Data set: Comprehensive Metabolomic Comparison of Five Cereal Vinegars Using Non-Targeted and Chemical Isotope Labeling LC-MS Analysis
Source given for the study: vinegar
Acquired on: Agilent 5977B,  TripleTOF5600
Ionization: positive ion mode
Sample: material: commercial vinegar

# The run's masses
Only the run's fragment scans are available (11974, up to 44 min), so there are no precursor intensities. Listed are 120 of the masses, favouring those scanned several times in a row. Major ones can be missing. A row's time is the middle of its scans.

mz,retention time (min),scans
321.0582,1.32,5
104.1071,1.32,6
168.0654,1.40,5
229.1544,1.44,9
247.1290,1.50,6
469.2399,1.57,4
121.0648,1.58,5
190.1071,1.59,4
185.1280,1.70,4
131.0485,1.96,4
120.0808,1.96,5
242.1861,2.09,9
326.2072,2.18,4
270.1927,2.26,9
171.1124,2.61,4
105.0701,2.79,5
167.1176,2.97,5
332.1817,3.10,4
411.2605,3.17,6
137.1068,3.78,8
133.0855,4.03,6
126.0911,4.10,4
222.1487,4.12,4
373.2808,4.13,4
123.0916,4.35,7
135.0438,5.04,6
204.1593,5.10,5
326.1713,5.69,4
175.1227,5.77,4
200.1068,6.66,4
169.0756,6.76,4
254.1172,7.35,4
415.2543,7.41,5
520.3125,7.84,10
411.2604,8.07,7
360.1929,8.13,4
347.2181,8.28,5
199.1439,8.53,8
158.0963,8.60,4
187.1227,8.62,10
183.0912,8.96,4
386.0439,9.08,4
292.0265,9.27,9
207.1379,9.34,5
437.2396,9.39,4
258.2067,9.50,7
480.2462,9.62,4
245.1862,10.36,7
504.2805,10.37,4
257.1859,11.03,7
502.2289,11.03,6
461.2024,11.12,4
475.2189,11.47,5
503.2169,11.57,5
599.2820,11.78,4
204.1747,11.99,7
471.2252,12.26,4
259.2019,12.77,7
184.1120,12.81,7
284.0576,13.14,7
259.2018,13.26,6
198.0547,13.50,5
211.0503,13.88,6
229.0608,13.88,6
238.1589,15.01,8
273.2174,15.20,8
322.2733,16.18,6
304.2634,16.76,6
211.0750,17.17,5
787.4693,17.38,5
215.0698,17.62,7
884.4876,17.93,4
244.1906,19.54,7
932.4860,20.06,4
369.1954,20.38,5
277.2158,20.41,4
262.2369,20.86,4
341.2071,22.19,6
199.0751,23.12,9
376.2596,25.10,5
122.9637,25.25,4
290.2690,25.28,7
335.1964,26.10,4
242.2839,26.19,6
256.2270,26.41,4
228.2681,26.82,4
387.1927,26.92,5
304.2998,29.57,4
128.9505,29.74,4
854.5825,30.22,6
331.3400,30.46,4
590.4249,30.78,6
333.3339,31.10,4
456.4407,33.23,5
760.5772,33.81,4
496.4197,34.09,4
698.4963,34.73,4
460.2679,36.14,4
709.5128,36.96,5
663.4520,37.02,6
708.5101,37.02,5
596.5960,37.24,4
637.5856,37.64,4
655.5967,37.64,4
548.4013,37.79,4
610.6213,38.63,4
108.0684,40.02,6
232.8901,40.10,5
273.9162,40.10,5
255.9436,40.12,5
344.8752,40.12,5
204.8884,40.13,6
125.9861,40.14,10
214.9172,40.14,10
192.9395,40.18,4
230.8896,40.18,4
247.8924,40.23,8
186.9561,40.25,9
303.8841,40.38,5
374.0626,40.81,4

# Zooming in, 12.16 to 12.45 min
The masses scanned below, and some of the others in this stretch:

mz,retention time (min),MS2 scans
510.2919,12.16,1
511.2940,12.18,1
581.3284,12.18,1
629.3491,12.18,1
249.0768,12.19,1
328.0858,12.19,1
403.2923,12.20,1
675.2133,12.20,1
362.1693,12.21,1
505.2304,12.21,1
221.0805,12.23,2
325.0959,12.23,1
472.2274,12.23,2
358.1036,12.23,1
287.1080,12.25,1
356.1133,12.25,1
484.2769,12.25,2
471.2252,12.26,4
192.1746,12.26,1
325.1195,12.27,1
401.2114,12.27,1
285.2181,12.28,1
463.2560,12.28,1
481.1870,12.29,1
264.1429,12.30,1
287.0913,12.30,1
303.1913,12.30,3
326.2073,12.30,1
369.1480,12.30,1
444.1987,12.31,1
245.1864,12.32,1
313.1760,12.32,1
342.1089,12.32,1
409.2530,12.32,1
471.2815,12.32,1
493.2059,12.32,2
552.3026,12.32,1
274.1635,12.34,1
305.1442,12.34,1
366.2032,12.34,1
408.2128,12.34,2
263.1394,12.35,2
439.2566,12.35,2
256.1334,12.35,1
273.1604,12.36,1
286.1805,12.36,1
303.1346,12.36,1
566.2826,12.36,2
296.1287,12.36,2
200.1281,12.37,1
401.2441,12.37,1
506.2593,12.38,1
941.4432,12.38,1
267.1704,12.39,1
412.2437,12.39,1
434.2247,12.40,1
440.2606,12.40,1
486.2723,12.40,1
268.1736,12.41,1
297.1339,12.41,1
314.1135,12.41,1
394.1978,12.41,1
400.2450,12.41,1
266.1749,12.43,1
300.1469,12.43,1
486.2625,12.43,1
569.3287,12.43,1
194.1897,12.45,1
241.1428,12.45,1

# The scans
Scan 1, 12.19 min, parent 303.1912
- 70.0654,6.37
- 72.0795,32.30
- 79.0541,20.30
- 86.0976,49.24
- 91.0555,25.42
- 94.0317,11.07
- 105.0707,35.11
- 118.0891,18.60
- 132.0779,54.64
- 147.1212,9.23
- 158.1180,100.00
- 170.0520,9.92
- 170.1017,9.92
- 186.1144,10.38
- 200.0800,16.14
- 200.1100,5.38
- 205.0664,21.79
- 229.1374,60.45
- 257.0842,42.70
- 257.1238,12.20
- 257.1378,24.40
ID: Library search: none. No formula scored well. Fragments with one fitting formula: 105.0707 C8H9+, 91.0555 C7H7+, 86.0976 C5H12N+, 79.0541 C6H7+, 70.0654 C4H8N+. Commonly read as 91.0555 (benzyl or tropylium), 86.0976 (leucine or isoleucine immonium), though other structures fit.

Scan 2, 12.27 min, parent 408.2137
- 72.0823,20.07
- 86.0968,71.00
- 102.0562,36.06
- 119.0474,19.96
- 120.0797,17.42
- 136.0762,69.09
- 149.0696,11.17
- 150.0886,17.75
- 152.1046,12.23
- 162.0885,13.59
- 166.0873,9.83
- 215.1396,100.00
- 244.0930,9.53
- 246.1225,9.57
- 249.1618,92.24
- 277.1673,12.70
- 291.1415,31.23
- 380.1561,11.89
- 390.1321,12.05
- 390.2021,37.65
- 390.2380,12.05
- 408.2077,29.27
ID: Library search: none. Tentative formulas, best first: C20H30N3O6+, score 0.15. Fragments with one fitting formula: 102.0562 C4H8NO2+, 86.0968 C5H12N+. Commonly read as 86.0968 (leucine or isoleucine immonium), though other structures fit.

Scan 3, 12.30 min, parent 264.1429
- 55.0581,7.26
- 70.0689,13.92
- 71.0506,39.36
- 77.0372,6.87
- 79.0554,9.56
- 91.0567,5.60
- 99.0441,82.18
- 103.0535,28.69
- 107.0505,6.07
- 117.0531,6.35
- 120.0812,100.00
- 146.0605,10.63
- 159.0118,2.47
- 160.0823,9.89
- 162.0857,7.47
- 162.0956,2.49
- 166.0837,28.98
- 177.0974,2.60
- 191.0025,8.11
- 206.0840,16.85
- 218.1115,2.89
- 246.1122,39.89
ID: Ion formula probably C14H19N2O3+. What was isolated is the M+1 isotope of that ion.

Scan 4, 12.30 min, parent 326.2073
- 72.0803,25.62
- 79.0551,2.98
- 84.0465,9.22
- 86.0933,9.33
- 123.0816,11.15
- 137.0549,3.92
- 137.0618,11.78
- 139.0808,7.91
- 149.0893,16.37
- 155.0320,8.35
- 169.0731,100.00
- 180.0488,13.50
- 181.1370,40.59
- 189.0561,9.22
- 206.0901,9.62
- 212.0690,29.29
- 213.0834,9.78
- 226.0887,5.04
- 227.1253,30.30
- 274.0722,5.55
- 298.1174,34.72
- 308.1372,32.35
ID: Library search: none. No formula scored well. Fragments with one fitting formula: 123.0816 C8H11O+, 72.0803 C4H10N+.

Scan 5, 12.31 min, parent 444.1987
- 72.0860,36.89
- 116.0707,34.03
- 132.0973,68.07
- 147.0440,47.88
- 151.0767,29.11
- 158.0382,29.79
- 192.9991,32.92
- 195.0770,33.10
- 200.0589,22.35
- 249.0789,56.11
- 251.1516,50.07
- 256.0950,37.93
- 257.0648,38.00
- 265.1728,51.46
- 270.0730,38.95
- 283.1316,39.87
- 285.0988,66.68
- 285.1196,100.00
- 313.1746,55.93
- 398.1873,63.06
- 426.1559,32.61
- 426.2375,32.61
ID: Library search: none. No formula scored well. Fragments with one fitting formula: 151.0767 C9H11O2+, 116.0707 C5H10NO2+.

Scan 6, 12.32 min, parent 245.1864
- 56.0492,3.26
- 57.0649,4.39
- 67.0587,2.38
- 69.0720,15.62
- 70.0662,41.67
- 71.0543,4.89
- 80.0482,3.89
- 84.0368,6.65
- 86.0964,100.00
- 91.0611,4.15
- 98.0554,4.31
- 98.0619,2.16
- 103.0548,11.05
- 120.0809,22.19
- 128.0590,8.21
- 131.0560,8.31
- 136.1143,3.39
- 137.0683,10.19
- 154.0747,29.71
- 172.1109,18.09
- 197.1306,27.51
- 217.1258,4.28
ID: Likely formula C12H24N2O3 ([M+H]+, ion C12H25N2O3+). Class: Carboxylic acids and derivatives.
Chance of each structure for C12H24N2O3 [M+H]+: Leucylleucine, CC(C)CC(N)C(=O)NC(CC(C)C)C(=O)O (8%); H-Leu-Ile-OH, CCC(C)C(NC(=O)C(N)CC(C)C)C(=O)O (5%); not listed (87%)
Peak formulas, by exact mass: m/z 70.0662 C4H8N+; m/z 86.0964 C5H12N+; m/z 103.0548 C8H7+; m/z 120.0809 C8H10N+

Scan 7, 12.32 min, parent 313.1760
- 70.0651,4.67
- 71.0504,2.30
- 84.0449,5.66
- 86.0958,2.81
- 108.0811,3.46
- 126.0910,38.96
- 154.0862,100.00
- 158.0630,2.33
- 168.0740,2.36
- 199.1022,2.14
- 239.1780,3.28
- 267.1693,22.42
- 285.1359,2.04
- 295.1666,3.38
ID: Ion formula C15H25N2O5+; adduct and structure open. Class: Carboxylic acids and derivatives.
Peak formulas, by exact mass: m/z 70.0651 C4H8N+; m/z 84.0449 C4H6NO+; m/z 126.0910 C7H12NO+; m/z 154.0862 C8H12NO2+; m/z 267.1693 C14H23N2O3+ (loss of CH2O2)

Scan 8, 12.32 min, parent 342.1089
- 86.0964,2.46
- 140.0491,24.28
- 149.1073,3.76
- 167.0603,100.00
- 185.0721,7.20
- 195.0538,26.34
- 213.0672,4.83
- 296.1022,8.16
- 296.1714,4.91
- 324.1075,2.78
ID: Likely formula C17H15N3O5 ([M+H]+, ion C17H16N3O5+). Class: Carboxylic acids and derivatives.
Chance of each structure for C17H15N3O5 [M+H]+: O=C(O)CCC(NC(=O)c1nccc2c1[nH]c1ccccc12)C(=O)O (in silico) (10%); O=C(O)CCC(NC(=O)c1cc2c(cn1)[nH]c1ccccc12)C(=O)O (in silico) (9%); not listed (81%)
Peak formulas, by exact mass: m/z 140.0491 C10H6N+; m/z 167.0603 C11H7N2+; m/z 185.0721 C11H9N2O+; m/z 195.0538 C9H9NO4+•; m/z 213.0672 C12H9N2O2+; m/z 296.1022 C16H14N3O3+ (loss of CH2O2)

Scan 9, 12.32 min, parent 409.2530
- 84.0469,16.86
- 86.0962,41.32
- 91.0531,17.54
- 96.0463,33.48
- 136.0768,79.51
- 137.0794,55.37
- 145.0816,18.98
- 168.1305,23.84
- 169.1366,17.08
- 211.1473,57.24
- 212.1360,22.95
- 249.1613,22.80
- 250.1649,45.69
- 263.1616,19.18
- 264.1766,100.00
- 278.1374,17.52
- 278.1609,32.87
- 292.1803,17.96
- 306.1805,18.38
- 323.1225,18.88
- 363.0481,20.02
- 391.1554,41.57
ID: Ion formula probably C21H34N3O5+. What was isolated is the M+1 isotope of that ion.

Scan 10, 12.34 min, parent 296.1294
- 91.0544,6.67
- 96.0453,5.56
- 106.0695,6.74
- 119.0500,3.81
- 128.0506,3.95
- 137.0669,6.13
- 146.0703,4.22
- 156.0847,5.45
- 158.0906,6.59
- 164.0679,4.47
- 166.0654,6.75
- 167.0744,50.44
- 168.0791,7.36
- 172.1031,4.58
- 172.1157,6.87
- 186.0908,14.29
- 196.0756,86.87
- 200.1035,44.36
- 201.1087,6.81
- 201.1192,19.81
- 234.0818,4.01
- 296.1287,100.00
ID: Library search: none. No formula scored well. Fragments with one fitting formula: 96.0453 C5H6NO+, 91.0544 C7H7+.

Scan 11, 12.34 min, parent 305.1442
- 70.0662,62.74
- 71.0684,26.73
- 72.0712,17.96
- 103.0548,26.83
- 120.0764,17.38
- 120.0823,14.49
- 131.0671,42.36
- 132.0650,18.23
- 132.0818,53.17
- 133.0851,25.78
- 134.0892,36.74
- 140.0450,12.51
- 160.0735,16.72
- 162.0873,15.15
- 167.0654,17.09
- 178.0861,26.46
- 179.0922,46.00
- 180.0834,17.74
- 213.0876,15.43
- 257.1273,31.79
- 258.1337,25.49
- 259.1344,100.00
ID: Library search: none. No formula scored well. Fragments with one fitting formula: 140.0450 C5H6N3O2+, 132.0818 C9H10N+, 132.0650 C5H10NO3+, 103.0548 C8H7+, 70.0662 C4H8N+. Commonly read as 70.0662 (proline immonium), though other structures fit.

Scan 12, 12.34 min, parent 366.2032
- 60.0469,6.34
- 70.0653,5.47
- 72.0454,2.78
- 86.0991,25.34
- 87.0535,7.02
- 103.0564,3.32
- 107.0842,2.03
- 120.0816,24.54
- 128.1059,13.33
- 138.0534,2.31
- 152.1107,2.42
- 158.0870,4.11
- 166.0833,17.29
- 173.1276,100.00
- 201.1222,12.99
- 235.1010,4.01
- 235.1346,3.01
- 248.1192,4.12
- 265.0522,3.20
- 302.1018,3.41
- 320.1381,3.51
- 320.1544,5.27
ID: [M+H]+ of C18H27N3O5; a weak lead is Ser-Leu-Phe, CC(C)CC(NC(=O)C(N)CO)C(=O)NC(Cc1ccccc1)C(=O)O or something close to it.
Chance of each structure for C18H27N3O5 [M+H]+: Ser-Leu-Phe, CC(C)CC(NC(=O)C(N)CO)C(=O)NC(Cc1ccccc1)C(=O)O (13%); Ser-Ile-Phe, CCC(C)C(NC(=O)C(N)CO)C(=O)NC(Cc1ccccc1)C(=O)O (7%); not listed (80%)
Peak formulas, by exact mass: m/z 70.0653 C4H8N+; m/z 120.0816 C8H10N+; m/z 166.0833 C4H12N3O4+; m/z 173.1276 C8H17N2O2+; m/z 248.1192 C16H14N3+

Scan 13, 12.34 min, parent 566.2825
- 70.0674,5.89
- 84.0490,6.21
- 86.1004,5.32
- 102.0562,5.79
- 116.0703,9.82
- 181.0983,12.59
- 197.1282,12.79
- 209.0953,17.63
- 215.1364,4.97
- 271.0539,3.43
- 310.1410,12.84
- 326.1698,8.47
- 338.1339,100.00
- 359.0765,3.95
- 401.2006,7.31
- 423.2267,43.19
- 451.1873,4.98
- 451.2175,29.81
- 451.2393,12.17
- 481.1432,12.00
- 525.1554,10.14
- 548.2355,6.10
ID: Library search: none. No formula scored well. Fragments with one fitting formula: 116.0703 C5H10NO2+, 102.0562 C4H8NO2+.

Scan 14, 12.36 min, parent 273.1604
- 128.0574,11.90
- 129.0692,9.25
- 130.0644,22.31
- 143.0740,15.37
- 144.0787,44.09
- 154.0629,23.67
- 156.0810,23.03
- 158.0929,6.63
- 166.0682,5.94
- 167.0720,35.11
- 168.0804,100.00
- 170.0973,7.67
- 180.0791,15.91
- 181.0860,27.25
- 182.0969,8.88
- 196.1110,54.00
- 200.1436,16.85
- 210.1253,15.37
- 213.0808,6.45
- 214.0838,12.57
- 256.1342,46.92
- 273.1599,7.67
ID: Likely formula C16H20N2O2 ([M+H]+, ion C16H21N2O2+).
Chance of each structure for C16H20N2O2 [M+H]+: CC(C)CC1NC(C(=O)O)Cc2c1[nH]c1ccccc21 (13%); CCCCC1NC(C(=O)O)Cc2c1[nH]c1ccccc21 (6%); CC(C)=CCc1[nH]c2ccccc2c1CC(N)C(=O)O (4%); not listed (77%)
Peak formulas, by exact mass: m/z 129.0692 C10H9+; m/z 130.0644 C9H8N+; m/z 143.0740 C10H9N+•; m/z 156.0810 C11H10N+; m/z 168.0804 C12H10N+; m/z 170.0973 C12H12N+; m/z 182.0969 C13H12N+ (loss of C3H9NO2); m/z 196.1110 C14H14N+ (loss of C2H7NO2); m/z 200.1436 C14H18N+ (loss of C2H3NO2); m/z 256.1342 C16H18NO2+ (loss of NH3); m/z 273.1599 C16H21N2O2+ (precursor)

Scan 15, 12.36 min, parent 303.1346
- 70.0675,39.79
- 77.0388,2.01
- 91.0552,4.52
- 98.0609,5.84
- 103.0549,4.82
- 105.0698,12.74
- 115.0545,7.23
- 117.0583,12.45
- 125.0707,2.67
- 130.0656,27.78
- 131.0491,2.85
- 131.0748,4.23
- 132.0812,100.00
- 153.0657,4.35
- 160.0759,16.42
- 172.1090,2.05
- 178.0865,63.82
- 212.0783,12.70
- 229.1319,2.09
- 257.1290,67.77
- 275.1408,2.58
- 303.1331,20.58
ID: Likely formula C16H18N2O4 ([M+H]+, ion C16H19N2O4+). Class: Carboxylic acids and derivatives.
Chance of each structure for C16H18N2O4 [M+H]+: O=C(O)CN1C(=O)C2CCCN2C(=O)C1Cc1ccccc1 (in silico) (16%); not listed (84%)
Peak formulas, by exact mass: m/z 91.0552 C7H7+; m/z 98.0609 C5H8NO+; m/z 103.0549 C8H7+; m/z 105.0698 C8H9+; m/z 115.0545 C9H7+; m/z 117.0583 C8H7N+•; m/z 130.0656 C9H8N+; m/z 132.0812 C9H10N+; m/z 153.0657 C7H9N2O2+; m/z 160.0759 C10H10NO+; m/z 178.0865 C10H12NO2+; m/z 212.0783 C9H12N2O4+•; m/z 257.1290 C15H17N2O2+ (loss of CH2O2); m/z 303.1331 C16H19N2O4+ (precursor)

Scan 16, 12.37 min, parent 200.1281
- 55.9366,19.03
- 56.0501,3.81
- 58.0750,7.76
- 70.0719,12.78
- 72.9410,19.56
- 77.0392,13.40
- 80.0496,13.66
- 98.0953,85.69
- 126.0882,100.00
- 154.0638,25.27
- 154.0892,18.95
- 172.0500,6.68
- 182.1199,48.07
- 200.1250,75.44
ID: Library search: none. No formula scored well. Fragments with one fitting formula: 80.0496 C5H6N+.

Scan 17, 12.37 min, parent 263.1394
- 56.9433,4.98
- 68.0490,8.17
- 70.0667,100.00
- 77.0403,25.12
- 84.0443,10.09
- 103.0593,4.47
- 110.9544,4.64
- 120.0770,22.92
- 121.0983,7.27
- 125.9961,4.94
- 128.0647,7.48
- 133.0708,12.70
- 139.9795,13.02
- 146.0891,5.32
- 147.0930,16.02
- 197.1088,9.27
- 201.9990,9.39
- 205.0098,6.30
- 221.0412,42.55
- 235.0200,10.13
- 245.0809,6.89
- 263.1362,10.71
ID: Ion formula probably C14H19N2O3+. A better scan would help confirm this. Some main peaks are unassigned, so the spectrum may be mixed.

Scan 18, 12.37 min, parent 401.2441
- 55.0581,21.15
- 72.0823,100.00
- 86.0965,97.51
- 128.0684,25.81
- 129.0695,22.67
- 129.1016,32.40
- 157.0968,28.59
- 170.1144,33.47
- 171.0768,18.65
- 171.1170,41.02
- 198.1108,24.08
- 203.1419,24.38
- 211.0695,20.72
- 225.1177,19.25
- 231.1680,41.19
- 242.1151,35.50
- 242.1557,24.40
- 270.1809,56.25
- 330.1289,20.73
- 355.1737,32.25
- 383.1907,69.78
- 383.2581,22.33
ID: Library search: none. No formula scored well. Fragments with one fitting formula: 171.1170 C13H15+, 129.0695 C10H9+, 86.0965 C5H12N+. Commonly read as 86.0965 (leucine or isoleucine immonium), though other structures fit.

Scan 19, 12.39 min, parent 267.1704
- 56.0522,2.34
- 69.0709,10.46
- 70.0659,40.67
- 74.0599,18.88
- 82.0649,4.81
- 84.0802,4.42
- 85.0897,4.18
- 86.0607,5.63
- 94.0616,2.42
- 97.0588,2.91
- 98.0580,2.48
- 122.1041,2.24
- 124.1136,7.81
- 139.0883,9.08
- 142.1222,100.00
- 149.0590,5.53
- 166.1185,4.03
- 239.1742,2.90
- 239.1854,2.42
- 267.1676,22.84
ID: Likely formula C14H22N2O3 ([M+H]+, ion C14H23N2O3+). Class: Carboxylic acids and derivatives.
Peak formulas, by exact mass: m/z 69.0709 C5H9+; m/z 70.0659 C4H8N+; m/z 74.0599 C3H8NO+; m/z 82.0649 C5H8N+; m/z 84.0802 C5H10N+; m/z 86.0607 C4H8NO+; m/z 142.1222 C8H16NO+; m/z 149.0590 C9H9O2+; m/z 267.1676 C14H23N2O3+ (precursor)

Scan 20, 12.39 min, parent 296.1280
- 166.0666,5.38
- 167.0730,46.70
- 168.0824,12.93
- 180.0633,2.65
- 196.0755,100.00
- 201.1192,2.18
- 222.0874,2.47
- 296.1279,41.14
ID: Ion formula probably C18H18NO3+.
Peak formulas, by exact mass: m/z 167.0730 C12H9N+•; m/z 196.0755 C13H10NO+; m/z 296.1279 C18H18NO3+ (precursor)

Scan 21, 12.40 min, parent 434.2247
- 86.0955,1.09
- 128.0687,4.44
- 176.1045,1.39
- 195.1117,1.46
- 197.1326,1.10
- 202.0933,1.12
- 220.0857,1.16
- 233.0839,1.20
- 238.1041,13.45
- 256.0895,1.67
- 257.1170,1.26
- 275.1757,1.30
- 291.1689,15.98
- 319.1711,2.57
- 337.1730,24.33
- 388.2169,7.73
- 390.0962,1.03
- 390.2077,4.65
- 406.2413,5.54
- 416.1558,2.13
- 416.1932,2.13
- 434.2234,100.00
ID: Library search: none. No formula scored well.

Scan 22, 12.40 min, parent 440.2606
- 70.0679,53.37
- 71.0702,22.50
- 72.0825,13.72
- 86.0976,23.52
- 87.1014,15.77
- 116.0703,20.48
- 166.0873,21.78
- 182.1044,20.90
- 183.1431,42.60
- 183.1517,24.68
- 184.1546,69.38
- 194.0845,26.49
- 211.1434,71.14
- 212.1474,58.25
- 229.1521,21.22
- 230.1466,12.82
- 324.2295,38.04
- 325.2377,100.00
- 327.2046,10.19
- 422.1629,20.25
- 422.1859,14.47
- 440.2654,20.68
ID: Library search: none. No formula scored well. Fragments with one fitting formula: 116.0703 C5H10NO2+, 86.0976 C5H12N+. Commonly read as 86.0976 (leucine or isoleucine immonium), though other structures fit.

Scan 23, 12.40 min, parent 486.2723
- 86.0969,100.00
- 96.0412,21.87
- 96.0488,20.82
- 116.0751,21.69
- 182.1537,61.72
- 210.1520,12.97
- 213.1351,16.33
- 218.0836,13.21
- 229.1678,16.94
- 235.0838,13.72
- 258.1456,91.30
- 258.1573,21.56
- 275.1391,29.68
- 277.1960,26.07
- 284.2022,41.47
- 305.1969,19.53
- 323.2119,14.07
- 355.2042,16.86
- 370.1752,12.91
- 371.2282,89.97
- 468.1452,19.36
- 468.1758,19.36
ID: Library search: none. No formula scored well. Fragments with one fitting formula: 86.0969 C5H12N+. Commonly read as 86.0969 (leucine or isoleucine immonium), though other structures fit.

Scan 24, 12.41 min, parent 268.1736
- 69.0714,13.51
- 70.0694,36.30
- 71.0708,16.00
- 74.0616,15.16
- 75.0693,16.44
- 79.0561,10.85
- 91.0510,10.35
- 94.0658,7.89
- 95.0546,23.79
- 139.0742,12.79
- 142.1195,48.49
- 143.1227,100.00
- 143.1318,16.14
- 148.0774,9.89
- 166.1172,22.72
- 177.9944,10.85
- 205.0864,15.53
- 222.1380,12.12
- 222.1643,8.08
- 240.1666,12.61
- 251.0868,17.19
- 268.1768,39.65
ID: Ion formula probably C14H23N2O3+. What was isolated is the M+1 isotope of that ion.

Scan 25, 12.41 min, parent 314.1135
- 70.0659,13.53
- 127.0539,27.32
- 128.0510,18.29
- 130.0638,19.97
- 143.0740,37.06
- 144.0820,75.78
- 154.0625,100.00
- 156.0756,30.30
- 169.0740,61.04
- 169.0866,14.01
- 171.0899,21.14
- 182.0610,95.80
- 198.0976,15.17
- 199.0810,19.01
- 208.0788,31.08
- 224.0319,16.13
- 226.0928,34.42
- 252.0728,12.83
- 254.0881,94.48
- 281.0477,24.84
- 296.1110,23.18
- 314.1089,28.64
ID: Likely formula C16H15N3O4 ([M+H]+, ion C16H16N3O4+).
Chance of each structure for C16H15N3O4 [M+H]+: O=C(O)CC1NC(=O)C2Cc3c([nH]c4ccccc34)CN2C1=O (25%); O=C(O)CN1CC(=O)N2Cc3[nH]c4ccccc4c3CC2C1=O (4%); not listed (71%)
Peak formulas, by exact mass: m/z 70.0659 C4H8N+; m/z 127.0539 C10H7+; m/z 143.0740 C10H9N+•; m/z 144.0820 C10H10N+; m/z 154.0625 C8H10O3+•; m/z 169.0740 C8H11NO3+•; m/z 182.0610 C12H8NO+

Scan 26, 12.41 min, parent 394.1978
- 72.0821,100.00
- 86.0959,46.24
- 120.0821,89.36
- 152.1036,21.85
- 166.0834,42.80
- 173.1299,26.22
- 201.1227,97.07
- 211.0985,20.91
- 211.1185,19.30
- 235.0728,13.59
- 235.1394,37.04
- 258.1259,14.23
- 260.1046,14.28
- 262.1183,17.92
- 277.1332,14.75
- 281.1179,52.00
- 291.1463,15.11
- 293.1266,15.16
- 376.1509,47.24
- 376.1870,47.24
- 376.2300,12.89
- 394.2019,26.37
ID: Ion formula probably C19H28N3O6+.
Peak formulas, by exact mass: m/z 86.0959 C5H12N+; m/z 120.0821 C8H10N+; m/z 152.1036 C4H14N3O3+; m/z 166.0834 C4H12N3O4+; m/z 173.1299 C8H17N2O2+; m/z 201.1227 C9H17N2O3+; m/z 211.0985 C14H13NO+•; m/z 211.1185 C8H19O6+; m/z 235.0728 C11H11N2O4+; m/z 262.1183 C13H16N3O3+; m/z 277.1332 C18H17N2O+; m/z 281.1179 C18H17O3+; m/z 291.1463 C16H21NO4+•; m/z 293.1266 C15H19NO5+•; m/z 376.1870 C19H26N3O5+ (loss of H2O); m/z 394.2019 C19H28N3O6+ (precursor)

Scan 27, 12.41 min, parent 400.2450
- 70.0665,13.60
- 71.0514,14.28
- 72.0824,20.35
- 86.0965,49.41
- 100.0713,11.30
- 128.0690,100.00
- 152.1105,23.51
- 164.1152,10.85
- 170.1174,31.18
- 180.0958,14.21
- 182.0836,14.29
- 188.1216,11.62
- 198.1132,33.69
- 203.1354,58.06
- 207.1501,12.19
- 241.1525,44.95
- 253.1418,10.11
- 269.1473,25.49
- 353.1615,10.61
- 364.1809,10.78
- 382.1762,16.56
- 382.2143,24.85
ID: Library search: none. No formula scored well. Fragments with one fitting formula: 86.0965 C5H12N+. Commonly read as 86.0965 (leucine or isoleucine immonium), though other structures fit.

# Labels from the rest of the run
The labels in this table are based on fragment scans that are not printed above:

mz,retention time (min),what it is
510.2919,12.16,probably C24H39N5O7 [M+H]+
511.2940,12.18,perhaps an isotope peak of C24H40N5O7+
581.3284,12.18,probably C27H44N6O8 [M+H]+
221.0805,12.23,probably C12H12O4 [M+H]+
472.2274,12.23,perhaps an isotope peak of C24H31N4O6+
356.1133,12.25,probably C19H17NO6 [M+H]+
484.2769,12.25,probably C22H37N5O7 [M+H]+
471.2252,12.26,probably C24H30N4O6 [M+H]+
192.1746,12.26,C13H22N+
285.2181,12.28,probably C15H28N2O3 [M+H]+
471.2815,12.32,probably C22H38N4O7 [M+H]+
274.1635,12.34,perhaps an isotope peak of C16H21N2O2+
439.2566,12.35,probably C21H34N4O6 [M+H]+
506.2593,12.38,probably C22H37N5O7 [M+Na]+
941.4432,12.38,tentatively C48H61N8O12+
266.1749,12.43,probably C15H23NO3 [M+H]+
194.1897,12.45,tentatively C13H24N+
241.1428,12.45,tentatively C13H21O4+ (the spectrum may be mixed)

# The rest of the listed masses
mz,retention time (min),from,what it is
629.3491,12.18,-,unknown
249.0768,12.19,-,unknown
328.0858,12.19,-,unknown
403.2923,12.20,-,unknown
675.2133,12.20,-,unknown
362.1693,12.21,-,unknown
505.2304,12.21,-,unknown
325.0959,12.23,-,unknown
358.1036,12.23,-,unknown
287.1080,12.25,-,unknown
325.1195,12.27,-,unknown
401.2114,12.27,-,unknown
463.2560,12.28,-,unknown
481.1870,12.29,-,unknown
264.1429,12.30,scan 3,perhaps an isotope peak of C14H19N2O3+
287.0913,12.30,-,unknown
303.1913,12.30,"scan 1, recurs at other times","unknown (perhaps background, or a peak's tail)"
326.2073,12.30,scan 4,unknown
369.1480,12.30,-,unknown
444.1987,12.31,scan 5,unknown
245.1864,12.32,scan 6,probably C12H24N2O3 [M+H]+
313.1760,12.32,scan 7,C15H25N2O5+
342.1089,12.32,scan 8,probably C17H15N3O5 [M+H]+
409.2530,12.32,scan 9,perhaps an isotope peak of C21H34N3O5+
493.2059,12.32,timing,probably [M+Na]+ of the molecule that gives 471.2252 (C24H30N4O6)
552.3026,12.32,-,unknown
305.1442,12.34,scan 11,unknown
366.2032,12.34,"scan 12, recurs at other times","tentatively Ser-Leu-Phe or an isomer, C18H27N3O5 [M+H]+ (perhaps background, or a peak's tail)"
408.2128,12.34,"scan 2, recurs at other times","unknown (perhaps background, or a peak's tail)"
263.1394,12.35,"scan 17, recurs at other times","tentatively C14H19N2O3+ (the spectrum may be mixed) (perhaps background, or a peak's tail)"
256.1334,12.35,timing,probably [M+H-NH3]+ of the molecule that gives 273.1604 (C16H20N2O2)
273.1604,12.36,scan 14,probably C16H20N2O2 [M+H]+
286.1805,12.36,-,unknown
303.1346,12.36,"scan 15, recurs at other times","probably C16H18N2O4 [M+H]+ (perhaps background, or a peak's tail)"
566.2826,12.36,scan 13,unknown
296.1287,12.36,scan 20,tentatively C18H18NO3+
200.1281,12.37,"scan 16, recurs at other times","unknown (perhaps background, or a peak's tail)"
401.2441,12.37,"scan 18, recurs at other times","unknown (perhaps background, or a peak's tail)"
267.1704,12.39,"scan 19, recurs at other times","probably C14H22N2O3 [M+H]+ (perhaps background, or a peak's tail)"
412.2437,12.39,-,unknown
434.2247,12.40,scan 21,unknown
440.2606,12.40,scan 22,unknown
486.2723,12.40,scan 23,unknown
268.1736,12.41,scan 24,perhaps an isotope peak of C14H23N2O3+
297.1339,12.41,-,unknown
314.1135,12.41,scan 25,probably C16H15N3O4 [M+H]+
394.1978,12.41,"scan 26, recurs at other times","tentatively C19H28N3O6+ (perhaps background, or a peak's tail)"
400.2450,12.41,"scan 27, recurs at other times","unknown (perhaps background, or a peak's tail)"
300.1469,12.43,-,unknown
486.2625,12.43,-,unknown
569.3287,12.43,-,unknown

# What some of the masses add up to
- At 12.26 min, 2 masses probably come from one molecule, C24H30N4O6: 471.2252 [M+H]+ and 493.2059 [M+Na]+.
- At 12.36 min, 2 masses probably come from one molecule, C16H20N2O2: 273.1604 [M+H]+ and 256.1334 [M+H-NH3]+.